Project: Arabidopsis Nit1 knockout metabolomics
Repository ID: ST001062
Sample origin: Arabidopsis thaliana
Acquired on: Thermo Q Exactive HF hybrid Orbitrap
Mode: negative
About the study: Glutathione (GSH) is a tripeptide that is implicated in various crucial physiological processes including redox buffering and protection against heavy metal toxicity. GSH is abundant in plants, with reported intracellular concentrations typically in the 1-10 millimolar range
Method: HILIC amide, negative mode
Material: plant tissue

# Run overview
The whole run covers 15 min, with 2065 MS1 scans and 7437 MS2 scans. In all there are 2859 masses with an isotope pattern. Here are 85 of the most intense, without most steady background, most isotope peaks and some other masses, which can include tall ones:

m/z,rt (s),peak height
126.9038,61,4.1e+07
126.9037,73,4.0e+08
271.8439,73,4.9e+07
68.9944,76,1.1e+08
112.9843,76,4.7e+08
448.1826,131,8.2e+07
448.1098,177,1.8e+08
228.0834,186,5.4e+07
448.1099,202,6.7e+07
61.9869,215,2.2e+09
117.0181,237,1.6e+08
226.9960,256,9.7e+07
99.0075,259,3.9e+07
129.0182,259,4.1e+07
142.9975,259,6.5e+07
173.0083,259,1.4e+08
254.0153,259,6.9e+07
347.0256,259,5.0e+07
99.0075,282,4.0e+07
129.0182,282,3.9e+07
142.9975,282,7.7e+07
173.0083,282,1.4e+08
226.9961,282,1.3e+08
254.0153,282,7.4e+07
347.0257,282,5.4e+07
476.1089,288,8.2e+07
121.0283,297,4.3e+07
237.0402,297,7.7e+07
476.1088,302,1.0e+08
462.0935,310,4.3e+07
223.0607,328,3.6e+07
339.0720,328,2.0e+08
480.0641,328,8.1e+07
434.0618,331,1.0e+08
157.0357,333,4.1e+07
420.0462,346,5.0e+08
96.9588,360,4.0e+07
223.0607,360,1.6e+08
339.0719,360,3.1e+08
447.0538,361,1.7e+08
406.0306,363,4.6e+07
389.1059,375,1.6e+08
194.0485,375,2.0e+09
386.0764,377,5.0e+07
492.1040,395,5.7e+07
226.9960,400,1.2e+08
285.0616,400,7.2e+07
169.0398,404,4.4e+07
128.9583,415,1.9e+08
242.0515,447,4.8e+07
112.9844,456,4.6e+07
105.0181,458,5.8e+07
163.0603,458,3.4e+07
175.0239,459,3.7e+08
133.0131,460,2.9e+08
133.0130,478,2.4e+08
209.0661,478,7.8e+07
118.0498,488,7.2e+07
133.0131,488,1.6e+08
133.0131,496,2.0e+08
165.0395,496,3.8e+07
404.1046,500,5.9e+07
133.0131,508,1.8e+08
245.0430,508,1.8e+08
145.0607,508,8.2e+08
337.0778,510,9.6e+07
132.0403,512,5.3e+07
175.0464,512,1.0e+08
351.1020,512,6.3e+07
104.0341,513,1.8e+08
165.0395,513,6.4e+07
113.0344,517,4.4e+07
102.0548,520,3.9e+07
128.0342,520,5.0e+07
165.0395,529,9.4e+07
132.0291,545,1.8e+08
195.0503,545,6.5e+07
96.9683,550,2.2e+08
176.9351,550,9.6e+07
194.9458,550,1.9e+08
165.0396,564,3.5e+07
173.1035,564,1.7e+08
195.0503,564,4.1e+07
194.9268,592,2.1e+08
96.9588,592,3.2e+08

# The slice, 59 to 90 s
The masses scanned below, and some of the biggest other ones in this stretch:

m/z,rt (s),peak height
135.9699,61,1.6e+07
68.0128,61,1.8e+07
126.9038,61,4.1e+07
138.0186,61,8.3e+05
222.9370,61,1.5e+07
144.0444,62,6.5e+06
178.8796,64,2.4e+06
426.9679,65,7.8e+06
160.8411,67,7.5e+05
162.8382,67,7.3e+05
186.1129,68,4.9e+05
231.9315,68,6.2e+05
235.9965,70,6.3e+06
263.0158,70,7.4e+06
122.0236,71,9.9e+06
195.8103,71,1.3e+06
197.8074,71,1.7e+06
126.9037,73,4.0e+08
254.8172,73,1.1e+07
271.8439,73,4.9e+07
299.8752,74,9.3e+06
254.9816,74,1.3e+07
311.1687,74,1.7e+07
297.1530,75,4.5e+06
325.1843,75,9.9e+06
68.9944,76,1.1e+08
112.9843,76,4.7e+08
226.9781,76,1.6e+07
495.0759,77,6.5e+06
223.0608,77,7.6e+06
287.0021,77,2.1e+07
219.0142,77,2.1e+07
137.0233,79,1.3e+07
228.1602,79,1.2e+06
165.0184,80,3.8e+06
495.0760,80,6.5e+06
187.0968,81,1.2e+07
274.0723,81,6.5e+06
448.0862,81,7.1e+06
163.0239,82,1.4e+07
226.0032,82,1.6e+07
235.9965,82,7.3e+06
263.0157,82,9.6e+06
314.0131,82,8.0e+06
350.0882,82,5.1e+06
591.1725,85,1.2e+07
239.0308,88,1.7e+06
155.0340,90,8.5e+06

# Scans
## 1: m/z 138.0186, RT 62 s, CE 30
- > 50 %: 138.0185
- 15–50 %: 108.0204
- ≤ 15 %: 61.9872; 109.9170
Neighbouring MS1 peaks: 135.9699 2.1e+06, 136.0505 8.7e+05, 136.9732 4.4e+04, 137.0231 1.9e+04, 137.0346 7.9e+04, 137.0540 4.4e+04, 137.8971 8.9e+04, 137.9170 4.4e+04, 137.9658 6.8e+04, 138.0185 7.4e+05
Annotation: Best ion formula, uncertain: C6H4NO3-.

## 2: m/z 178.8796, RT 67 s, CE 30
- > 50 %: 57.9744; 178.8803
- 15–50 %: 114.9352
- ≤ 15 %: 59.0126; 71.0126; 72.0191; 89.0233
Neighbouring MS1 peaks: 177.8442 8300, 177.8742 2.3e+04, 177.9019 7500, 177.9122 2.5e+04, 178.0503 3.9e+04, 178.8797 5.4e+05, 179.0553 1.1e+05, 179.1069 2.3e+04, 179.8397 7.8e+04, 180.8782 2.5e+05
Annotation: Reads as inorganic or metal-containing ion. This scan alone may not settle the call. Estimated probability 0.78.

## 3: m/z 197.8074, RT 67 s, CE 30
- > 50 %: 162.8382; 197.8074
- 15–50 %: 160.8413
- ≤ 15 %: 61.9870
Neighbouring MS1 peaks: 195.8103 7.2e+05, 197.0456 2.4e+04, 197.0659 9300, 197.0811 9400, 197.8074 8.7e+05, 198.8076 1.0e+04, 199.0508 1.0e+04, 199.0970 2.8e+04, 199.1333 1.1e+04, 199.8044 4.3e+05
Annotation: Reads as inorganic or metal-containing ion. This scan alone may not settle the call. Estimated probability 0.78.

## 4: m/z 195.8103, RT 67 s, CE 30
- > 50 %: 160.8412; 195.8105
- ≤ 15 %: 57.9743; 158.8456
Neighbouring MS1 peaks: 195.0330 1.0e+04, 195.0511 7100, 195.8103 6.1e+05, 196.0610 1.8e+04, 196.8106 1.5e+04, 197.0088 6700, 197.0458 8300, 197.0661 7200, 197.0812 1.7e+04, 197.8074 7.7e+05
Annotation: Reads as inorganic or metal-containing ion. This scan alone may not settle the call. Estimated probability 0.78.

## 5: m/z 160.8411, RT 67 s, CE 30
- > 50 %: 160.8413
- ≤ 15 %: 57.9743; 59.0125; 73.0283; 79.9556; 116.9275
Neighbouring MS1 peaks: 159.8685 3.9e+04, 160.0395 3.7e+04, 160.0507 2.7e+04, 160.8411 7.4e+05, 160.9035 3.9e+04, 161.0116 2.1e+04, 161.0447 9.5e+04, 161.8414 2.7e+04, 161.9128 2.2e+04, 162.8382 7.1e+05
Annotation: Reads as inorganic or metal-containing ion. This scan alone may not settle the call. Estimated probability 0.75.

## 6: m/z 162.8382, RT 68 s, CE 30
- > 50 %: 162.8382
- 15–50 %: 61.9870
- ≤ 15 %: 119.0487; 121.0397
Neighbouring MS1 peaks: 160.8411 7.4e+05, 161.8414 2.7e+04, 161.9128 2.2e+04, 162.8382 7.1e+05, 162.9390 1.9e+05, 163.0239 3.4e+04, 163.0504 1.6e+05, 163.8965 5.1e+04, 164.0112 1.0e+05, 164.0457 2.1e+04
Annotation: Reads as inorganic or metal-containing ion. This scan alone may not settle the call. Estimated probability 0.78.

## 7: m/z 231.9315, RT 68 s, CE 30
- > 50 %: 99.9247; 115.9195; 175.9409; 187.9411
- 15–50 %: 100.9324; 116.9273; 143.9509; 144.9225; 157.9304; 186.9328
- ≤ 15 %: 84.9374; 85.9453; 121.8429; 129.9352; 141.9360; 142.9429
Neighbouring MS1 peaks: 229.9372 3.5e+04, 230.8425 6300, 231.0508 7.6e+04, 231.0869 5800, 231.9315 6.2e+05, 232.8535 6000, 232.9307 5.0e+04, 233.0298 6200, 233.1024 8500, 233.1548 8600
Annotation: Reads as inorganic or metal-containing ion. Estimated probability 0.80.

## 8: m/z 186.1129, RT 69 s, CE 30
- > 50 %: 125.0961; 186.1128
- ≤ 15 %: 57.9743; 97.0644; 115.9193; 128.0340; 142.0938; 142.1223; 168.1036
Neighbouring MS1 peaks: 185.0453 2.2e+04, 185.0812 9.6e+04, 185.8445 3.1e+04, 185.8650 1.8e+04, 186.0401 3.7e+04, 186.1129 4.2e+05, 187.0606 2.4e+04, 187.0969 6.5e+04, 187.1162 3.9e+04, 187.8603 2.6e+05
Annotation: Tentatively 9-amino-9-oxononanoic acid, NC(=O)CCCCCCCC(=O)O or a related isomer (C9H17NO3, [M-H]-). Estimated probability 0.51. Class: Fatty Acyls.
Annotated peaks:
  125.0961 C8H13O- (CH3NO2 lost)
  186.1128 C9H16NO3- (precursor)
Chance of each structure for C9H17NO3 [M-H]-:
  9-amino-9-oxononanoic acid, NC(=O)CCCCCCCC(=O)O: 36%
  8-amino-2-methyl-8-oxooctanoic acid, CC(CCCCCC(N)=O)C(=O)O: 4%
  other: 60%

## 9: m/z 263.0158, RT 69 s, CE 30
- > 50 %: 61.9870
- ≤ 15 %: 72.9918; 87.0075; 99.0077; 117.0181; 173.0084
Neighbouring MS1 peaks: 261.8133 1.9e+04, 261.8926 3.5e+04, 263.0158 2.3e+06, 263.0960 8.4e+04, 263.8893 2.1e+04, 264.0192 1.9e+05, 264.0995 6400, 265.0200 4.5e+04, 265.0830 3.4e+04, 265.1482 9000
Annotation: Reads as inorganic or metal-containing ion. This scan alone may not settle the call. Estimated probability 0.78.

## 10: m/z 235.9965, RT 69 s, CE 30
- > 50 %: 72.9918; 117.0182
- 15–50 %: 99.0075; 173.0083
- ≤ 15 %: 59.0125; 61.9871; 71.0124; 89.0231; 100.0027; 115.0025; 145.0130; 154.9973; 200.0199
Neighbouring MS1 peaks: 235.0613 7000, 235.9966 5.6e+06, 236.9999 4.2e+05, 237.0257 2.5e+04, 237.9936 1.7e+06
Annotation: Best ion formula, uncertain: C7H7ClNO6-. Estimated probability 0.66.
Annotated peaks:
  72.9918 C2HO3-
  89.0231 C3H5O3-
  99.0075 C4H3O3-
  100.0027 C3H2NO3-
  115.0025 C4H3O4-
  117.0182 C4H5O4-
  173.0083 C6H5O6- (CH2ClN lost)

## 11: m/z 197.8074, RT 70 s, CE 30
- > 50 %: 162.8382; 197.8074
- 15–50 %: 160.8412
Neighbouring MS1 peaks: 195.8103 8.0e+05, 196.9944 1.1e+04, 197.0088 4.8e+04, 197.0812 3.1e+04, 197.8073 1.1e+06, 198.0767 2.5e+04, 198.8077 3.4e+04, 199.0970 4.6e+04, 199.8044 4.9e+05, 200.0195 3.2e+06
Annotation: Reads as inorganic or metal-containing ion. This scan alone may not settle the call. Estimated probability 0.77.

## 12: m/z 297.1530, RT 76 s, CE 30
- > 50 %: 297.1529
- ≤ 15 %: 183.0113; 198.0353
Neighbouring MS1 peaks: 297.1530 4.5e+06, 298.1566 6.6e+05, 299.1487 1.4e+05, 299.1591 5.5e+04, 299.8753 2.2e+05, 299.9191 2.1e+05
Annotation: C16H25O3S-; most likely C16H26O3S as [M-H]-. No structure assigned. Estimated probability 0.99. Class: Benzene and substituted derivatives.
Annotated peaks:
  183.0113 C8H7O3S-
  297.1529 C16H25O3S- (precursor)
Chance of each structure for C16H26O3S [M-H]-:
  4-decan-3-ylbenzenesulfonic acid, CCCCCCCC(CC)c1ccc(S(=O)(=O)O)cc1: 19%
  4-decan-2-ylbenzenesulfonic acid, CCCCCCCCC(C)c1ccc(S(=O)(=O)O)cc1: 7%
  4-decylbenzenesulfonic acid, CCCCCCCCCCc1ccc(S(=O)(=O)O)cc1: 5%
  4-decan-5-ylbenzenesulfonic acid, CCCCCC(CCCC)c1ccc(S(=O)(=O)O)cc1: 4%
  C10-LAS, CCCCCCC(CCC)c1ccc(S(=O)(=O)O)cc1: 4%
  other: 61%

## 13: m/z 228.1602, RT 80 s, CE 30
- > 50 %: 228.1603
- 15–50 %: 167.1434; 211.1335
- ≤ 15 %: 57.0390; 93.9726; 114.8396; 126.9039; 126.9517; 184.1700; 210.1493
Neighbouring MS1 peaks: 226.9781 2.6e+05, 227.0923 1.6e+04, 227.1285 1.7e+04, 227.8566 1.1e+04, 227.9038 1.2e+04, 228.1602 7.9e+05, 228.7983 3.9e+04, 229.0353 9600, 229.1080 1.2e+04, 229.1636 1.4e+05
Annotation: C12H22NO3-; most likely C12H23NO3 as [M-H]-. No structure assigned. Estimated probability 0.99. Class: Fatty Acyls.
Annotated peaks:
  167.1434 C11H19O- (CH3NO2 lost)
  210.1493 C12H20NO2- (H2O lost)
  211.1335 C12H19O3- (NH3 lost)
  228.1603 C12H22NO3- (precursor)
Chance of each structure for C12H23NO3 [M-H]-:
  12-amino-12-oxododecanoic acid, NC(=O)CCCCCCCCCCC(=O)O (in silico): 12%
  other: 88%

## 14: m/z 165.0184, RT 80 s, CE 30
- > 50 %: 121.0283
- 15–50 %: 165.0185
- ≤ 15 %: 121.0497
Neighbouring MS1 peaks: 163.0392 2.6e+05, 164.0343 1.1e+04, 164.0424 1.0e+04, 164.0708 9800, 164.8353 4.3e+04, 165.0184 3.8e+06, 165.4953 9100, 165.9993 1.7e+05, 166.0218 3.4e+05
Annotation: C8H5O4-; most likely C8H6O4 as [M-H]-. No structure assigned. Estimated probability 0.99.
Annotated peaks:
  121.0283 C7H5O2- (CO2 lost)
  165.0185 C8H5O4- (precursor)
Chance of each structure for C8H6O4 [M-H]-:
  Terephthalic acid, O=C(O)c1ccc(C(=O)O)cc1: 10%
  other: 90%

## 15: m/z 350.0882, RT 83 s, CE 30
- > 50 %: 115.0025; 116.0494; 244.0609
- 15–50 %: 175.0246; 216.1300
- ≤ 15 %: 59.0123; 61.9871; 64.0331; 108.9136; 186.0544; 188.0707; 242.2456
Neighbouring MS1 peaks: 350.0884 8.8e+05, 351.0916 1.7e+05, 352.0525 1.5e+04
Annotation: Best ion formula, uncertain: C16H16NO8-. Estimated probability 0.82.
Annotated peaks:
  59.0123 C2H3O2-
  115.0025 C4H3O4-
  116.0494 C8H6N-
  186.0544 C11H8NO2-
  188.0707 C11H10NO2-
  244.0609 C13H10NO4-

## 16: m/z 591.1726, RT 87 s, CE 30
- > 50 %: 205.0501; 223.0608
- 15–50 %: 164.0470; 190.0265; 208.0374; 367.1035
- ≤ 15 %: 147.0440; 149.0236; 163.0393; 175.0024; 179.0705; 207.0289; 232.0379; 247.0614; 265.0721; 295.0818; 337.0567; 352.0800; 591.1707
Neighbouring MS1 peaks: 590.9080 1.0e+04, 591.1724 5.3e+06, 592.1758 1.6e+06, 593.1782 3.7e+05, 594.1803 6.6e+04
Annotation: The ion is C28H31O14-. Estimated probability 1.00. Class: Cinnamic acids and derivatives.
Annotated peaks:
  149.0236 C8H5O3-
  179.0705 C10H11O3-
  205.0501 C11H9O4-
  223.0608 C11H11O5-
  591.1707 C28H31O14- (precursor)

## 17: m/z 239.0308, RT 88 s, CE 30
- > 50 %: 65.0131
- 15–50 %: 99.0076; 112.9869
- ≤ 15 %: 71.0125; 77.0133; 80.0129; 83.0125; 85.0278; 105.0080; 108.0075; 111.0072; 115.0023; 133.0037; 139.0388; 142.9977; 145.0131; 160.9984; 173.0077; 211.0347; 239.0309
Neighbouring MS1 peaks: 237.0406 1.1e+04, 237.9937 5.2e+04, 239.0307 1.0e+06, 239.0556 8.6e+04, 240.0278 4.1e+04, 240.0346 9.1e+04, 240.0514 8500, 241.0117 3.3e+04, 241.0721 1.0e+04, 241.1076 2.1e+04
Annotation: C9H7N2O6-; most likely C9H8N2O6 as [M-H]-. No structure assigned. Estimated probability 0.70.
Annotated peaks:
  65.0131 C3HN2-
  77.0133 C4HN2-
  99.0076 C4H3O3-
  111.0072 C5H3O3-
  112.9869 C4HO4-
  239.0309 C9H7N2O6- (precursor)

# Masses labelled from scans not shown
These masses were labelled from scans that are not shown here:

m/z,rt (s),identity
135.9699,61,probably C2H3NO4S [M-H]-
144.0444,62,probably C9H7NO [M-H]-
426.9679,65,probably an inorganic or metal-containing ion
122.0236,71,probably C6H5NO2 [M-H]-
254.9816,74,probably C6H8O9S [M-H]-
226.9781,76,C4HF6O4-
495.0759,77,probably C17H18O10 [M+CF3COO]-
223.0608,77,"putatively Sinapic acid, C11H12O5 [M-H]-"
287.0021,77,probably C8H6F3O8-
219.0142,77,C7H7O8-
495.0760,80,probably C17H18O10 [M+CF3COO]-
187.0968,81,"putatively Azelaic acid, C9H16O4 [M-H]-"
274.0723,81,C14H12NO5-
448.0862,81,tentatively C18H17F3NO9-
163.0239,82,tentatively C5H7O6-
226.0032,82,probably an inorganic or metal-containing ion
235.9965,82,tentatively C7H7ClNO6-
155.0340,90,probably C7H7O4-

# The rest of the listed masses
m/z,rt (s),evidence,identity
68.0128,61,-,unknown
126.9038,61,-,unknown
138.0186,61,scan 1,tentatively C6H4NO3-
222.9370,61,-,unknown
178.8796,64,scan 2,probably an inorganic or metal-containing ion
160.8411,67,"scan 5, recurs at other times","probably an inorganic or metal-containing ion (perhaps background, or a peak's tail)"
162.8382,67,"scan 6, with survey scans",probably an isotope peak of 160.8411
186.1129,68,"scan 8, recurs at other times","tentatively 9-amino-9-oxononanoic acid or an isomer, C9H17NO3 [M-H]- (perhaps background, or a peak's tail)"
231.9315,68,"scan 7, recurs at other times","probably an inorganic or metal-containing ion (perhaps background, or a peak's tail)"
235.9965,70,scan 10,tentatively C7H7ClNO6-
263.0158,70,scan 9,probably an inorganic or metal-containing ion
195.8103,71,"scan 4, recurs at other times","probably an inorganic or metal-containing ion (perhaps background, or a peak's tail)"
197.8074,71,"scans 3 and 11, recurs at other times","probably an inorganic or metal-containing ion (perhaps background, or a peak's tail)"
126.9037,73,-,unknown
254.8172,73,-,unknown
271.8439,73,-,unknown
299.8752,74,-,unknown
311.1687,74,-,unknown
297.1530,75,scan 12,probably C16H26O3S [M-H]-
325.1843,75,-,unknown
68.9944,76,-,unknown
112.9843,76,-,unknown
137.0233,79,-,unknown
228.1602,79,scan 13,probably C12H23NO3 [M-H]-
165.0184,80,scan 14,probably C8H6O4 [M-H]-
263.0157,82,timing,probably [M+NO3]- of the molecule that gives 235.9965 (tentatively C7H7NO6)
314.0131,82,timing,probably [M+CF3COO]- of the molecule that gives 235.9965 (tentatively C7H7NO6)
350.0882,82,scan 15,tentatively C16H16NO8-
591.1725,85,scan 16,C28H31O14-
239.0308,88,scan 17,probably C9H8N2O6 [M-H]-

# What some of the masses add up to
- At 82 s, 3 masses probably come from one molecule, C7H7NO6: 235.9965 [M+Cl]-, 263.0157 [M+NO3]- and 314.0131 [M+CF3COO]-.